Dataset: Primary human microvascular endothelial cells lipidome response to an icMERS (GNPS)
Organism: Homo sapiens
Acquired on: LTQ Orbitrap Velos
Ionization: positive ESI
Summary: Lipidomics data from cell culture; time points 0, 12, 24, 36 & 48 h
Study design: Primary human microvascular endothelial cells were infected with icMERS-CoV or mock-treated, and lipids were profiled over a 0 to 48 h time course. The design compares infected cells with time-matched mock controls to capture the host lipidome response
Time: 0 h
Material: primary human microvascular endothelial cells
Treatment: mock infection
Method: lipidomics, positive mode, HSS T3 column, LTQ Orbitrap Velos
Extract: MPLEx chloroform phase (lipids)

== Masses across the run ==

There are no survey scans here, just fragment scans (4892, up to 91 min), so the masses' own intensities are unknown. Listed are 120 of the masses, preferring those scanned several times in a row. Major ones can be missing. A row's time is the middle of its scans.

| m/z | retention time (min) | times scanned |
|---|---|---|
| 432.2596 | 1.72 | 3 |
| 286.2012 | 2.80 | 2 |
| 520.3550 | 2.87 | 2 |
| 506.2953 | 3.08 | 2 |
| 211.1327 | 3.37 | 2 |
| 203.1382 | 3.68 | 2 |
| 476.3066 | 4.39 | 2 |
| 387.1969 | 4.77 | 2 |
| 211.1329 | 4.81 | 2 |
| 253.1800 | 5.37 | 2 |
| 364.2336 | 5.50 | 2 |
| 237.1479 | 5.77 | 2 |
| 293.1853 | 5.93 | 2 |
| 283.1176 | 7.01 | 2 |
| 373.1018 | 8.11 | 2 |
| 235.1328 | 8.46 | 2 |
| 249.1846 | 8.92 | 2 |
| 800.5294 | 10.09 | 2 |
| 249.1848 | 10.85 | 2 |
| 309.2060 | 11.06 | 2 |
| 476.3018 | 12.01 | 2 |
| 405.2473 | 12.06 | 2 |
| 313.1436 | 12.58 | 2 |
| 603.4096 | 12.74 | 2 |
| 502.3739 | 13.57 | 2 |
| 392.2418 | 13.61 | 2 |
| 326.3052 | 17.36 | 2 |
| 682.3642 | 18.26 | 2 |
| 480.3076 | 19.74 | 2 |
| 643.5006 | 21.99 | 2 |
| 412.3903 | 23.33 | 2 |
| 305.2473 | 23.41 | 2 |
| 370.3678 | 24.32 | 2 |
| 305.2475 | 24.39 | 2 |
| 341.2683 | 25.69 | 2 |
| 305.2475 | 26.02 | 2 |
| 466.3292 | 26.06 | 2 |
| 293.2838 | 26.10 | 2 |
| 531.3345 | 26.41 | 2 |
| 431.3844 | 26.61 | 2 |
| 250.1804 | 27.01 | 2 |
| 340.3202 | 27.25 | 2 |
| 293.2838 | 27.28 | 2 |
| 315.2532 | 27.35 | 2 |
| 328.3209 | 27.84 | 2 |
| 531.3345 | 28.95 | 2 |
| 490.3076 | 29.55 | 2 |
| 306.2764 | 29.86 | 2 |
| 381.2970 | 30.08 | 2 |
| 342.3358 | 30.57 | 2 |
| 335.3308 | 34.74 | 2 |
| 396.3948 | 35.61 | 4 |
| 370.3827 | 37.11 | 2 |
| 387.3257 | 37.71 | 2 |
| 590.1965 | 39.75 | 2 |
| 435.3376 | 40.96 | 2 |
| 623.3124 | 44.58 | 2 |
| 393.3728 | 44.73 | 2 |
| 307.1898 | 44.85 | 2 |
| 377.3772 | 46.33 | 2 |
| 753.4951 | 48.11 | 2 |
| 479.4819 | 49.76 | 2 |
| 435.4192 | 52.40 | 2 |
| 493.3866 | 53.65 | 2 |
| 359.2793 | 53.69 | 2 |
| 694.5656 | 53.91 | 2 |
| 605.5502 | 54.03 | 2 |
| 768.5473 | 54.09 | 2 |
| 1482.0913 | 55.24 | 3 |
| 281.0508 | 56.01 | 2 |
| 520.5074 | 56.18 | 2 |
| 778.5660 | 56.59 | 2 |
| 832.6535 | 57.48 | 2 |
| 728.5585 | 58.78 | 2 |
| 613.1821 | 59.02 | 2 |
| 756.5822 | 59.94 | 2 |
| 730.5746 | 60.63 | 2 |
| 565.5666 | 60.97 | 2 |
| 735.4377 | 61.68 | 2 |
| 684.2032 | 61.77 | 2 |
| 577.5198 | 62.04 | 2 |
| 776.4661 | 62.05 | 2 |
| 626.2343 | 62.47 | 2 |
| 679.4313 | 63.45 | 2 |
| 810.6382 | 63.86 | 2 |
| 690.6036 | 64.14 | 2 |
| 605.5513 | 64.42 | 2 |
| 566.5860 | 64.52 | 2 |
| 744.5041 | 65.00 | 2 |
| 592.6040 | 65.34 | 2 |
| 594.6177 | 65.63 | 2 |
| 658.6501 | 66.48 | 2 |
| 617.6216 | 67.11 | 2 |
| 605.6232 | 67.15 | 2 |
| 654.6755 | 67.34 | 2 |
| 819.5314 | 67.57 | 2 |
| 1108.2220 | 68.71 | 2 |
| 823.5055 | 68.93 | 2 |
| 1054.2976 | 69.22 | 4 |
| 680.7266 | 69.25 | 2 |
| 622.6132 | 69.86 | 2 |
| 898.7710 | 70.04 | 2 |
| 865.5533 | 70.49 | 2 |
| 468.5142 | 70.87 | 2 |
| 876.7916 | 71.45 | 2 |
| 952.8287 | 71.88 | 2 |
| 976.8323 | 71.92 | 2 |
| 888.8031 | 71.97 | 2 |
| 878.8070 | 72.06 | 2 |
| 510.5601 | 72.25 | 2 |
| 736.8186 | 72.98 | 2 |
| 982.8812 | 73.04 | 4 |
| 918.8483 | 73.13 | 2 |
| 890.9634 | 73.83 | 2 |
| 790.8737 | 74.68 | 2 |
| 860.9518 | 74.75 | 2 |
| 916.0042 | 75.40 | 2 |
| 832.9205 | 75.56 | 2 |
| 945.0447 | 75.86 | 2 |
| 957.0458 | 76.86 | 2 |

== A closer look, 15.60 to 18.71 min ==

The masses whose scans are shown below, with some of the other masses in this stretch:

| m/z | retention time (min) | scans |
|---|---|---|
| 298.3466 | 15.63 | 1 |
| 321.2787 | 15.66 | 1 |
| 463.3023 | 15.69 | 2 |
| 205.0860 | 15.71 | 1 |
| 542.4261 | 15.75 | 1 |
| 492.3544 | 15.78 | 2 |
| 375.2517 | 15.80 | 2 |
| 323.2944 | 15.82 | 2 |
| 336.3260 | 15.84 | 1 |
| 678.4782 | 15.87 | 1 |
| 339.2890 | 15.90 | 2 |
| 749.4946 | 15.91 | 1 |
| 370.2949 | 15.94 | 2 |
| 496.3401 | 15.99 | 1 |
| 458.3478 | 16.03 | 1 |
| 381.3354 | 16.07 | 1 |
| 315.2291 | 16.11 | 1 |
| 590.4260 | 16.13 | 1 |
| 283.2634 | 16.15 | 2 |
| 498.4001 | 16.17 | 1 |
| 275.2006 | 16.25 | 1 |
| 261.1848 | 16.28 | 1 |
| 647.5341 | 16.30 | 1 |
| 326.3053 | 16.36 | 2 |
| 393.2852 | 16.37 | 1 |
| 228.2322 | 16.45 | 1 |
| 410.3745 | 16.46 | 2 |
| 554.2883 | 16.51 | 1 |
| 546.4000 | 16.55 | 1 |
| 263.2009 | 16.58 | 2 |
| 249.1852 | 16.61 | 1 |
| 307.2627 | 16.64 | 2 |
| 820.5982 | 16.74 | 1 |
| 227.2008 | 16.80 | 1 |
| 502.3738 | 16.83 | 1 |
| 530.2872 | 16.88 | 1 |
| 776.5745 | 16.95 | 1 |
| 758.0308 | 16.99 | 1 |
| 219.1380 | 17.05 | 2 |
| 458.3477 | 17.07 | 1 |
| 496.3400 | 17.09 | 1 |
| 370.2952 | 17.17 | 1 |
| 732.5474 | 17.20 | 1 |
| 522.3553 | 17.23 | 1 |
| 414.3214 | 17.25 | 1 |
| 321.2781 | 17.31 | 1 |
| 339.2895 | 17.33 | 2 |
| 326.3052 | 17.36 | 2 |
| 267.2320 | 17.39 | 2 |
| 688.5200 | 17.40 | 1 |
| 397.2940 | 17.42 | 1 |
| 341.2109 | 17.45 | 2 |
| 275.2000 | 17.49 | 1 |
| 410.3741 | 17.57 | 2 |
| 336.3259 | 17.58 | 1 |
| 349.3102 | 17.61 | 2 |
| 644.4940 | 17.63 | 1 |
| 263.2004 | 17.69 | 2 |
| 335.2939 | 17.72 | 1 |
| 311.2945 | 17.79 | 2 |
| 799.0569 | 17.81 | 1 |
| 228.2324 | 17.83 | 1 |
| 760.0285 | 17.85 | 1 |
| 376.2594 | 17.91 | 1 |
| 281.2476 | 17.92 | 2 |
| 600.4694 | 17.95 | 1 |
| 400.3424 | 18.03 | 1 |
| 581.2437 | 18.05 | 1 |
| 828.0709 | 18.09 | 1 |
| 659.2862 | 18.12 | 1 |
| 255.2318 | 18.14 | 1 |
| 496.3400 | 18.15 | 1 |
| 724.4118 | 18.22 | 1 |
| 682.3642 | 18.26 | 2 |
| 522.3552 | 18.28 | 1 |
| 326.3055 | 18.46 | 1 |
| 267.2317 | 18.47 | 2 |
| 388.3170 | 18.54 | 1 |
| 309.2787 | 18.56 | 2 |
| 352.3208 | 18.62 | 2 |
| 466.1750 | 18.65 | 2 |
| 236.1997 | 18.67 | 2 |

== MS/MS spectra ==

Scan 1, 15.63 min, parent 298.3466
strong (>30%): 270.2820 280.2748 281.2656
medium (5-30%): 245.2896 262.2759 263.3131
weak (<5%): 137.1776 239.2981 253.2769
Tentative composition C20H44N+. This scan alone may not settle the call. Some main peaks are unassigned, so the spectrum may be mixed.

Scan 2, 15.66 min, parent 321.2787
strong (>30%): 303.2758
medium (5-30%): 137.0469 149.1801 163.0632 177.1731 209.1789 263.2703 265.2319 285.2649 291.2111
Tentative composition C21H37O2+. This scan alone may not settle the call. Some main peaks are unassigned, so the spectrum may be mixed.

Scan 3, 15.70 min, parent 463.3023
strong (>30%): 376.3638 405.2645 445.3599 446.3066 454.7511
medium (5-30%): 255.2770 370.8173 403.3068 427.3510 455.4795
Tentative composition C25H44NaO6+. Another ion of the same compound would help confirm this. Some main peaks are unassigned, so the spectrum may be mixed.

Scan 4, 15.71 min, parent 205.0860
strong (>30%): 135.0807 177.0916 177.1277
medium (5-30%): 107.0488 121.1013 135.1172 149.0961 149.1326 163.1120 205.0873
Tentative composition C12H13O3+.
Fragment ions: 205.0873: C12H13O3+ (precursor); 177.0916: C11H13O2+ (CO lost); 149.0961: C10H13O+ (C2O2 lost); 135.0807: C9H11O+ (C3H2O2 lost); 121.1013: C9H13+ (C3O3 lost); 107.0488: C7H7O+ (C5H6O2 lost)

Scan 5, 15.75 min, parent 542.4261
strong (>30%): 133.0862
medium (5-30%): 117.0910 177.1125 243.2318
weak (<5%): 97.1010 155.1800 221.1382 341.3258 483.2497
Low-mass fragments fit 133.0862 C6H13O3+, 117.0910 C6H13O2+. Commonly read as 133.0862 (polyethylene glycol unit), though other structures fit.

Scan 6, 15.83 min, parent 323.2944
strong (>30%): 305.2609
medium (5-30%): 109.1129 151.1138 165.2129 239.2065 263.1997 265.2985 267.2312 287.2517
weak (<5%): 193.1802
Composition C21H39O2+; not identified further. This scan alone may not settle the call. Some main peaks are unassigned, so the spectrum may be mixed.

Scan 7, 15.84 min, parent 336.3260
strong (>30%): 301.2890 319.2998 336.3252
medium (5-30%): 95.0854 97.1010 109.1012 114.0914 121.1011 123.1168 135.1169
Tentatively the lipid FA 22:2 amide (C22H41NO, [M+H]+).
Fragment ions: 336.3252: C22H42NO+ (precursor); 319.2998: C22H39O+ (NH3 lost); 301.2890: C22H37+ (H2O + NH3 lost); 135.1169: C10H15+; 123.1168: C9H15+; 121.1011: C9H13+; 114.0914: C6H12NO+; 109.1012: C8H13+; 97.1010: C7H13+; 95.0854: C7H11+

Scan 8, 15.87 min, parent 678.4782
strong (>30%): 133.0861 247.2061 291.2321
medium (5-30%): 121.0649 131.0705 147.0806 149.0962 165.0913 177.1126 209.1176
Tentatively CCCCCCCCCc1ccc(OCCOCCOCCOCCOCCOCCOCCOCCOCCOCCO)cc1 or a related isomer (C35H64O11, [M+NH4]+). Likely class: Phenol ethers.
Chance of each structure for C35H64O11 [M+NH4]+: CCCCCCCCCc1ccc(OCCOCCOCCOCCOCCOCCOCCOCCOCCOCCO)cc1: 0.28; CC(C)CC(C)CC(C)c1ccc(OCCOCCOCCOCCOCCOCCOCCOCCOCCOCCO)cc1: 0.06; CCC(C)CCC(CC)c1ccc(OCCOCCOCCOCCOCCOCCOCCOCCOCCOCCO)cc1: 0.06; CCCCCCC(C)(C)c1ccc(OCCOCCOCCOCCOCCOCCOCCOCCOCCOCCO)cc1: 0.04; CC(C)CCCCCCc1ccc(OCCOCCOCCOCCOCCOCCOCCOCCOCCOCCO)cc1: 0.03; none of these: 0.53
Fragment ions: 291.2321: C19H31O2+; 247.2061: C17H27O+; 209.1176: C12H17O3+; 177.1126: C8H17O4+; 165.0913: C10H13O2+; 149.0962: C10H13O+; 147.0806: C10H11O+; 133.0861: C6H13O3+; 131.0705: C6H11O3+; 121.0649: C8H9O+

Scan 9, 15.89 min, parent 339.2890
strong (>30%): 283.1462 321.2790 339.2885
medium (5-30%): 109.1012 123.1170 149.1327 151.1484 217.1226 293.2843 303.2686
Composition C21H39O3+; not identified further.
Fragment ions: 339.2885: C21H39O3+ (precursor); 321.2790: C21H37O2+ (H2O lost); 303.2686: C21H35O+ (2 H2O lost); 293.2843: C20H37O+ (CH2O2 lost); 151.1484: C11H19+; 149.1327: C11H17+; 123.1170: C9H15+; 109.1012: C8H13+

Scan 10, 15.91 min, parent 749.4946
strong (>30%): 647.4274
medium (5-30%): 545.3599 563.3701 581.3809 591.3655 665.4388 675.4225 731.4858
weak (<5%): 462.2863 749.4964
Ranked ion formulas (unconfirmed): C41H69N2O10+, score 0.70. If right, neutral C41H68N2O10, [M+H]+. If C41H69N2O10+: fragments: 731.4858 C41H67N2O9+, 675.4225 C37H59N2O9+, 647.4274 C36H59N2O8+, 591.3655 C32H51N2O8+, 581.3809 C31H53N2O8+, 563.3701 C31H51N2O7+, 545.3599 C31H49N2O6+, 462.2863 C26H40NO6+. Mass differences fit H2O to 731.4858.

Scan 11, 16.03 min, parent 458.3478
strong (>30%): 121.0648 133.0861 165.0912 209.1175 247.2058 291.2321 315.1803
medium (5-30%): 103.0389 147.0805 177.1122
Tentatively CCCCCCC(C)(C)c1ccc(OCCOCCOCCOCCOCCO)cc1 or a related isomer (C25H44O6, [M+NH4]+). Likely class: Benzene and substituted derivatives.
Chance of each structure for C25H44O6 [M+NH4]+: CCCCCCC(C)(C)c1ccc(OCCOCCOCCOCCOCCO)cc1: 0.39; CCCCCCCCCc1ccc(OCCOCCOCCOCCOCCO)cc1: 0.16; none of these: 0.45
Fragment ions: 315.1803: C16H27O6+; 247.2058: C17H27O+; 209.1175: C12H17O3+; 165.0912: C10H13O2+; 147.0805: C10H11O+; 121.0648: C8H9O+; 103.0389: C4H7O3+

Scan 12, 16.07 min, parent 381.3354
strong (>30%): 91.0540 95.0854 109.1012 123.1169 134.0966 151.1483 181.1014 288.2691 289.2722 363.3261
Tentative composition C24H45O3+. This scan alone may not settle the call.
Fragment ions: 363.3261: C24H43O2+ (H2O lost); 151.1483: C11H19+; 123.1169: C9H15+; 109.1012: C8H13+; 95.0854: C7H11+; 91.0540: C7H7+

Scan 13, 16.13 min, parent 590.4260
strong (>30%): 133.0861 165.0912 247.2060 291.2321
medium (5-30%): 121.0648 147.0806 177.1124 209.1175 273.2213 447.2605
Tentatively CCCCCCCCCc1ccc(OCCOCCOCCOCCOCCOCCOCCOCCO)cc1 or a related isomer (C31H56O9, [M+NH4]+).
Chance of each structure for C31H56O9 [M+NH4]+: CCCCCCCCCc1ccc(OCCOCCOCCOCCOCCOCCOCCOCCO)cc1: 0.24; CCCCCCC(C)(C)c1ccc(OCCOCCOCCOCCOCCOCCOCCOCCO)cc1: 0.06; CCC(C)CCC(CC)c1ccc(OCCOCCOCCOCCOCCOCCOCCOCCO)cc1: 0.04; CCCCC(CCCC)c1ccc(OCCOCCOCCOCCOCCOCCOCCOCCO)cc1: 0.04; CCCCCC(C)(CC)c1ccc(OCCOCCOCCOCCOCCOCCOCCOCCO)cc1: 0.03; none of these: 0.59
Fragment ions: 447.2605: C22H39O9+; 291.2321: C19H31O2+; 273.2213: C19H29O+; 247.2060: C17H27O+; 209.1175: C12H17O3+; 165.0912: C10H13O2+; 147.0806: C10H11O+; 121.0648: C8H9O+

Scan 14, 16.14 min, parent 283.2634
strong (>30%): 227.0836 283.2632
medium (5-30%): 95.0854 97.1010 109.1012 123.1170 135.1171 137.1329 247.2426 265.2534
Likely formula C18H34O2 ([M+H]+, ion C18H35O2+).
Fragment ions: 283.2632: C18H35O2+ (precursor); 265.2534: C18H33O+ (H2O lost); 247.2426: C18H31+ (2 H2O lost); 137.1329: C10H17+; 135.1171: C10H15+; 123.1170: C9H15+; 109.1012: C8H13+; 97.1010: C7H13+; 95.0854: C7H11+

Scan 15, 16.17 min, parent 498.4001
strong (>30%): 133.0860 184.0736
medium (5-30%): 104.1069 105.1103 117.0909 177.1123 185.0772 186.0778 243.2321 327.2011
Low-mass fragments fit 133.0860 C6H13O3+, 117.0909 C6H13O2+, 104.1069 C5H14NO+. Commonly read as 133.0860 (polyethylene glycol unit), 104.1069 (choline), though other structures fit.

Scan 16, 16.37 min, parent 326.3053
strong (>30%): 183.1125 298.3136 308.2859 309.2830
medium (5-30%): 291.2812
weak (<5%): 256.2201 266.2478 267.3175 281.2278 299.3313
Composition C20H40NO2+; not identified further. This scan alone may not settle the call.

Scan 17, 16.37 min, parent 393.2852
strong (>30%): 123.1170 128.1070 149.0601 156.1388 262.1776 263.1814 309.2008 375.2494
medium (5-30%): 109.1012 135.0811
Low-mass fragments fit 156.1388 C9H18NO+, 135.0811 C9H11O+, 128.1070 C7H14NO+, 123.1170 C9H15+, 109.1012 C8H13+.

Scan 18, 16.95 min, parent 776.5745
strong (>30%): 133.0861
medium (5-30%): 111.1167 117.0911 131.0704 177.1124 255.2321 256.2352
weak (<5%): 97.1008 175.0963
Tentatively CCCCCCCCCCCCOCCOCCOCCOCCOCCOCCOCCOCCOCCOCCOCCOCCOCCO or a related isomer (C38H78O14, [M+NH4]+). Likely class: Organooxygen compounds.
Chance of each structure for C38H78O14 [M+NH4]+: CCCCCCCCCCCCOCCOCCOCCOCCOCCOCCOCCOCCOCCOCCOCCOCCOCCO: 0.46; none of these: 0.54
Fragment ions: 255.2321: C16H31O2+; 177.1124: C8H17O4+; 133.0861: C6H13O3+; 131.0704: C6H11O3+; 117.0911: C6H13O2+; 111.1167: C8H15+; 97.1008: C7H13+

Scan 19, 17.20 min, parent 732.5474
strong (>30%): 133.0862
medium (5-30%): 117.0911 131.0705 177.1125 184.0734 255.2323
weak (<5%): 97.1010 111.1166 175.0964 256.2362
Tentatively CCCCCCCCCCCCOCCOCCOCCOCCOCCOCCOCCOCCOCCOCCOCCOCCO or a related isomer (C36H74O13, [M+NH4]+). Likely class: Organooxygen compounds.
Fragment ions: 255.2323: C16H31O2+; 177.1125: C8H17O4+; 133.0862: C6H13O3+; 131.0705: C6H11O3+; 117.0911: C6H13O2+; 97.1010: C7H13+

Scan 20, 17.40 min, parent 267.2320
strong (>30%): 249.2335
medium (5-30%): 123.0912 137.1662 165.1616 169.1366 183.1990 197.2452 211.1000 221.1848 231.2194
Composition C17H31O2+; not identified further. This scan alone may not settle the call. Some main peaks are unassigned, so the spectrum may be mixed.

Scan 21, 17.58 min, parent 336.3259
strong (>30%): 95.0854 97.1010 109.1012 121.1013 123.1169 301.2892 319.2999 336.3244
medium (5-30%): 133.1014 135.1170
Tentatively the lipid FA 22:2 amide (C22H41NO, [M+H]+).
Fragment ions: 336.3244: C22H42NO+ (precursor); 319.2999: C22H39O+ (NH3 lost); 301.2892: C22H37+ (H2O + NH3 lost); 135.1170: C10H15+; 133.1014: C10H13+; 123.1169: C9H15+; 121.1013: C9H13+; 109.1012: C8H13+; 97.1010: C7H13+; 95.0854: C7H11+

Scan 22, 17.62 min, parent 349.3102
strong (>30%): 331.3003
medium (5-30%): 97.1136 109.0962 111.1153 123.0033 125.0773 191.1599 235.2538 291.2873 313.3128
Tentative composition C23H41O2+. Some main peaks are unassigned, so the spectrum may be mixed.

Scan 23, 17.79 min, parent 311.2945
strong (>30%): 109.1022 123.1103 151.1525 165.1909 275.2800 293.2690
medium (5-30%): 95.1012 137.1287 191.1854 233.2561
Tentative composition C20H39O2+. Some main peaks are unassigned, so the spectrum may be mixed.

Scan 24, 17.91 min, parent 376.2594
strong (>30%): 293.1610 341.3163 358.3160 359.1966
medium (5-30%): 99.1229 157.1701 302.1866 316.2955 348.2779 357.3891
Low-mass fragments fit 157.1701 C9H21N2+.

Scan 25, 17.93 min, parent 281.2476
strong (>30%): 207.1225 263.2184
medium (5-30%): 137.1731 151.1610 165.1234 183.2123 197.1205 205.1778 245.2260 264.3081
Tentative composition C18H33O2+. Some main peaks are unassigned, so the spectrum may be mixed.

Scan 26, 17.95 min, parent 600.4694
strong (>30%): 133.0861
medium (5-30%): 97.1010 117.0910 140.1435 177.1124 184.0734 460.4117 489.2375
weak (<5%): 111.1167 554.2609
[M+NH4]+ of C30H62O10; probably Polidocanol, CCCCCCCCCCCCOCCOCCOCCOCCOCCOCCOCCOCCOCCO or a near isomer. Likely class: Organooxygen compounds.
Fragment ions: 177.1124: C8H17O4+; 133.0861: C6H13O3+; 117.0910: C6H13O2+; 97.1010: C7H13+

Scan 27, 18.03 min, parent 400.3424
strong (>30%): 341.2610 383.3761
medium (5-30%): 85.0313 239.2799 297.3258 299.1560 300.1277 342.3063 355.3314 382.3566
Tentative composition C23H46NO4+. Some main peaks are unassigned, so the spectrum may be mixed.

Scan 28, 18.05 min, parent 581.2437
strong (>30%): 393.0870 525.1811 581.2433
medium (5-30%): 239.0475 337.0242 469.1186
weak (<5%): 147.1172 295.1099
Mass differences fit C4H8 to 525.1811. Low-mass fragments fit 147.1172 C11H15+.

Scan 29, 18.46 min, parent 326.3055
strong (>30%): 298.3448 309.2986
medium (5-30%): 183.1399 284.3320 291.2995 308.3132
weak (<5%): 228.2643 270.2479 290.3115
Composition C20H40NO2+; not identified further. This scan alone may not settle the call. Some main peaks are unassigned, so the spectrum may be mixed.

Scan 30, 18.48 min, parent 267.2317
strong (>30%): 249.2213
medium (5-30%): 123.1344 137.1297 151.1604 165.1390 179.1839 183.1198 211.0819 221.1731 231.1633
Likely formula C17H30O2 ([M+H]+, ion C17H31O2+).
Fragment ions: 249.2213: C17H29O+ (H2O lost)

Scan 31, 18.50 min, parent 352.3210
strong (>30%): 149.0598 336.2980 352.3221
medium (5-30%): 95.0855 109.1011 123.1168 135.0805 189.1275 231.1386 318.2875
Composition C22H42NO2+; not identified further. This scan alone may not settle the call.

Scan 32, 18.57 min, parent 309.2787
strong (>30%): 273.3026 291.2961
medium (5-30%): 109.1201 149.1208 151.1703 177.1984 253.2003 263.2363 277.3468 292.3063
Composition C20H37O2+; not identified further. This scan alone may not settle the call. Some main peaks are unassigned, so the spectrum may be mixed.

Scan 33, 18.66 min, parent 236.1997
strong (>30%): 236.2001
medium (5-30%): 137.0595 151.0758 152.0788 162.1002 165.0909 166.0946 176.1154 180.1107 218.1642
Unassigned.

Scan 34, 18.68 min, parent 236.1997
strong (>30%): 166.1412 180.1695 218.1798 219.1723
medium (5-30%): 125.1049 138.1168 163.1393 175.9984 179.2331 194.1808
Mass differences fit NH3 to 219.1723.

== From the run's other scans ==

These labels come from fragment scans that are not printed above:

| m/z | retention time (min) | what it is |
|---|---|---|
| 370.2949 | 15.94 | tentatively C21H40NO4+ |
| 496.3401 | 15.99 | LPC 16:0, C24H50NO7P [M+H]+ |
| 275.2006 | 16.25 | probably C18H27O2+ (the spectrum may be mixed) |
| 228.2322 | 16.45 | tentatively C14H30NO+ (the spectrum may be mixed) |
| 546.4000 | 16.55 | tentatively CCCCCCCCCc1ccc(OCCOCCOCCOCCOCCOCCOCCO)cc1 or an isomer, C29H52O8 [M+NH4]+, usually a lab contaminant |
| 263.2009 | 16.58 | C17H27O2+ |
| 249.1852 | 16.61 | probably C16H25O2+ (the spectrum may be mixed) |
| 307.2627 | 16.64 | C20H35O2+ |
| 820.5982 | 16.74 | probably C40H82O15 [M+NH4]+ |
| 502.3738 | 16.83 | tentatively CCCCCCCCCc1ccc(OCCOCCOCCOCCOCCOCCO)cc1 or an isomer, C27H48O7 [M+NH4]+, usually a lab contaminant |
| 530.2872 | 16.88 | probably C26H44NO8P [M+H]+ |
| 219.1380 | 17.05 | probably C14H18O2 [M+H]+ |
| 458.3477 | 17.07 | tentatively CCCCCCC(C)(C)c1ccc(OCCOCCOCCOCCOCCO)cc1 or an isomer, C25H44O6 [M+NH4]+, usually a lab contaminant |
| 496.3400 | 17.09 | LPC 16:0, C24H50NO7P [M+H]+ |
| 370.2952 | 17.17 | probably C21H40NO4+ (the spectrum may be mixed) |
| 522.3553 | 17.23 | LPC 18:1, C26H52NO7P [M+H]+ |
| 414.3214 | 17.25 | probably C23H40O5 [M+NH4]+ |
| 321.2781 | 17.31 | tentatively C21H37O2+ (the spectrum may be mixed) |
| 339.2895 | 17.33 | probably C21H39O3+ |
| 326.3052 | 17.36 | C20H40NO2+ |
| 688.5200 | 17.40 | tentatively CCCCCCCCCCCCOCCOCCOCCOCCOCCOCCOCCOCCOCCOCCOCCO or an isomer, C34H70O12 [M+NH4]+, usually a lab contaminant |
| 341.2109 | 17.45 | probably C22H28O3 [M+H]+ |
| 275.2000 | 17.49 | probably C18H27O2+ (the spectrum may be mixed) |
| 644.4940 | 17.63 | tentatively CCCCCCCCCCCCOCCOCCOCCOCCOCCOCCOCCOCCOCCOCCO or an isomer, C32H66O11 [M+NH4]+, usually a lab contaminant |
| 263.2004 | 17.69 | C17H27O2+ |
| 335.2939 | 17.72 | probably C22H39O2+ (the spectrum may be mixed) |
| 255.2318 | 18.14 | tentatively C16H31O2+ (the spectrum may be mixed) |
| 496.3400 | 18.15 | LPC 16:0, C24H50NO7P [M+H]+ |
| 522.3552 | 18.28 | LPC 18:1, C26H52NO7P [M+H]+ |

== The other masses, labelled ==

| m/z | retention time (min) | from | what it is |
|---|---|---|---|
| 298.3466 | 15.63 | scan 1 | tentatively C20H44N+ (the spectrum may be mixed) |
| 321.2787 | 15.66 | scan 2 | tentatively C21H37O2+ (the spectrum may be mixed) |
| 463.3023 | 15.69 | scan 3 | tentatively C25H44NaO6+ (the spectrum may be mixed) |
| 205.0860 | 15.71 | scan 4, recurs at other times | tentatively C12H13O3+ (perhaps background, or a peak's tail) |
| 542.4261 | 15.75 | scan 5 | no label |
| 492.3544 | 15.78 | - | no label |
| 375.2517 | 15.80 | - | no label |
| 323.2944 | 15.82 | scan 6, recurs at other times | probably C21H39O2+ (the spectrum may be mixed) (perhaps background, or a peak's tail) |
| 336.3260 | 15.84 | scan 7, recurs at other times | tentatively FA 22:2 amide, C22H41NO [M+H]+, usually a lab contaminant (perhaps background, or a peak's tail) |
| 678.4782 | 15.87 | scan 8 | tentatively CCCCCCCCCc1ccc(OCCOCCOCCOCCOCCOCCOCCOCCOCCOCCO)cc1 or an isomer, C35H64O11 [M+NH4]+, usually a lab contaminant |
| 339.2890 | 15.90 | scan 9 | C21H39O3+ |
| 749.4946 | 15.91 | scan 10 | no label |
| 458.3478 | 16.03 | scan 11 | tentatively CCCCCCC(C)(C)c1ccc(OCCOCCOCCOCCOCCO)cc1 or an isomer, C25H44O6 [M+NH4]+, usually a lab contaminant |
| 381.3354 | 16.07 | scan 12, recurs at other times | tentatively C24H45O3+ (perhaps background, or a peak's tail) |
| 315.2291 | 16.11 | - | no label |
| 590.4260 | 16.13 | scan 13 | tentatively CCCCCCCCCc1ccc(OCCOCCOCCOCCOCCOCCOCCOCCO)cc1 or an isomer, C31H56O9 [M+NH4]+, usually a lab contaminant |
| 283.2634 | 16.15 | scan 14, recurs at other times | probably C18H34O2 [M+H]+ (perhaps background, or a peak's tail) |
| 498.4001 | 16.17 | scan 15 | no label |
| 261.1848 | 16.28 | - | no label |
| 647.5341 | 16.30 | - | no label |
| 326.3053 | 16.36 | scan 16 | probably C20H40NO2+ |
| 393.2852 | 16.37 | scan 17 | no label |
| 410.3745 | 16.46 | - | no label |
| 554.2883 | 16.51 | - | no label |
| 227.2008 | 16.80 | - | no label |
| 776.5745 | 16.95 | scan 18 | tentatively CCCCCCCCCCCCOCCOCCOCCOCCOCCOCCOCCOCCOCCOCCOCCOCCOCCO or an isomer, C38H78O14 [M+NH4]+, usually a lab contaminant |
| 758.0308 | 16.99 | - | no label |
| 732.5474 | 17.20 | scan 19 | tentatively CCCCCCCCCCCCOCCOCCOCCOCCOCCOCCOCCOCCOCCOCCOCCOCCO or an isomer, C36H74O13 [M+NH4]+, usually a lab contaminant |
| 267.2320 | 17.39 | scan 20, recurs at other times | probably C17H31O2+ (the spectrum may be mixed) (perhaps background, or a peak's tail) |
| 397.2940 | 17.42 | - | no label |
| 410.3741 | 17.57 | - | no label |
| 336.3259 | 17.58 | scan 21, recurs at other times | tentatively FA 22:2 amide, C22H41NO [M+H]+, usually a lab contaminant (perhaps background, or a peak's tail) |
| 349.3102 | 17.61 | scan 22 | tentatively C23H41O2+ (the spectrum may be mixed) |
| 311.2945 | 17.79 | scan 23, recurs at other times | tentatively C20H39O2+ (the spectrum may be mixed) (perhaps background, or a peak's tail) |
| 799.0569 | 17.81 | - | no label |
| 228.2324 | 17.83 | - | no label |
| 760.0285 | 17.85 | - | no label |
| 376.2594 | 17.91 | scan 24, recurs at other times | no label (perhaps background, or a peak's tail) |
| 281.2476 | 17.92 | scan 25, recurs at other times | tentatively C18H33O2+ (the spectrum may be mixed) (perhaps background, or a peak's tail) |
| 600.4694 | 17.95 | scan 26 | likely Polidocanol or an isomer, C30H62O10 [M+NH4]+, usually a lab contaminant |
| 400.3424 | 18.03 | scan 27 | tentatively C23H46NO4+ (the spectrum may be mixed) |
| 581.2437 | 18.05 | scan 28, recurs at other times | no label (perhaps background, or a peak's tail) |
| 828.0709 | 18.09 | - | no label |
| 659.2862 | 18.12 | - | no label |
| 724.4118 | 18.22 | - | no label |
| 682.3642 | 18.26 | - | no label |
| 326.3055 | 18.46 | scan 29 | probably C20H40NO2+ (the spectrum may be mixed) |
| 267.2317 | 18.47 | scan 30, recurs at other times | probably C17H30O2 [M+H]+ (perhaps background, or a peak's tail) |
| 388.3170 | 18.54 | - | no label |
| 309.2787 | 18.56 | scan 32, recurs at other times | probably C20H37O2+ (the spectrum may be mixed) (perhaps background, or a peak's tail) |
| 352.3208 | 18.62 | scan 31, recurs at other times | probably C22H42NO2+ (perhaps background, or a peak's tail) |
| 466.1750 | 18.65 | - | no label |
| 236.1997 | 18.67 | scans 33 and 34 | no label |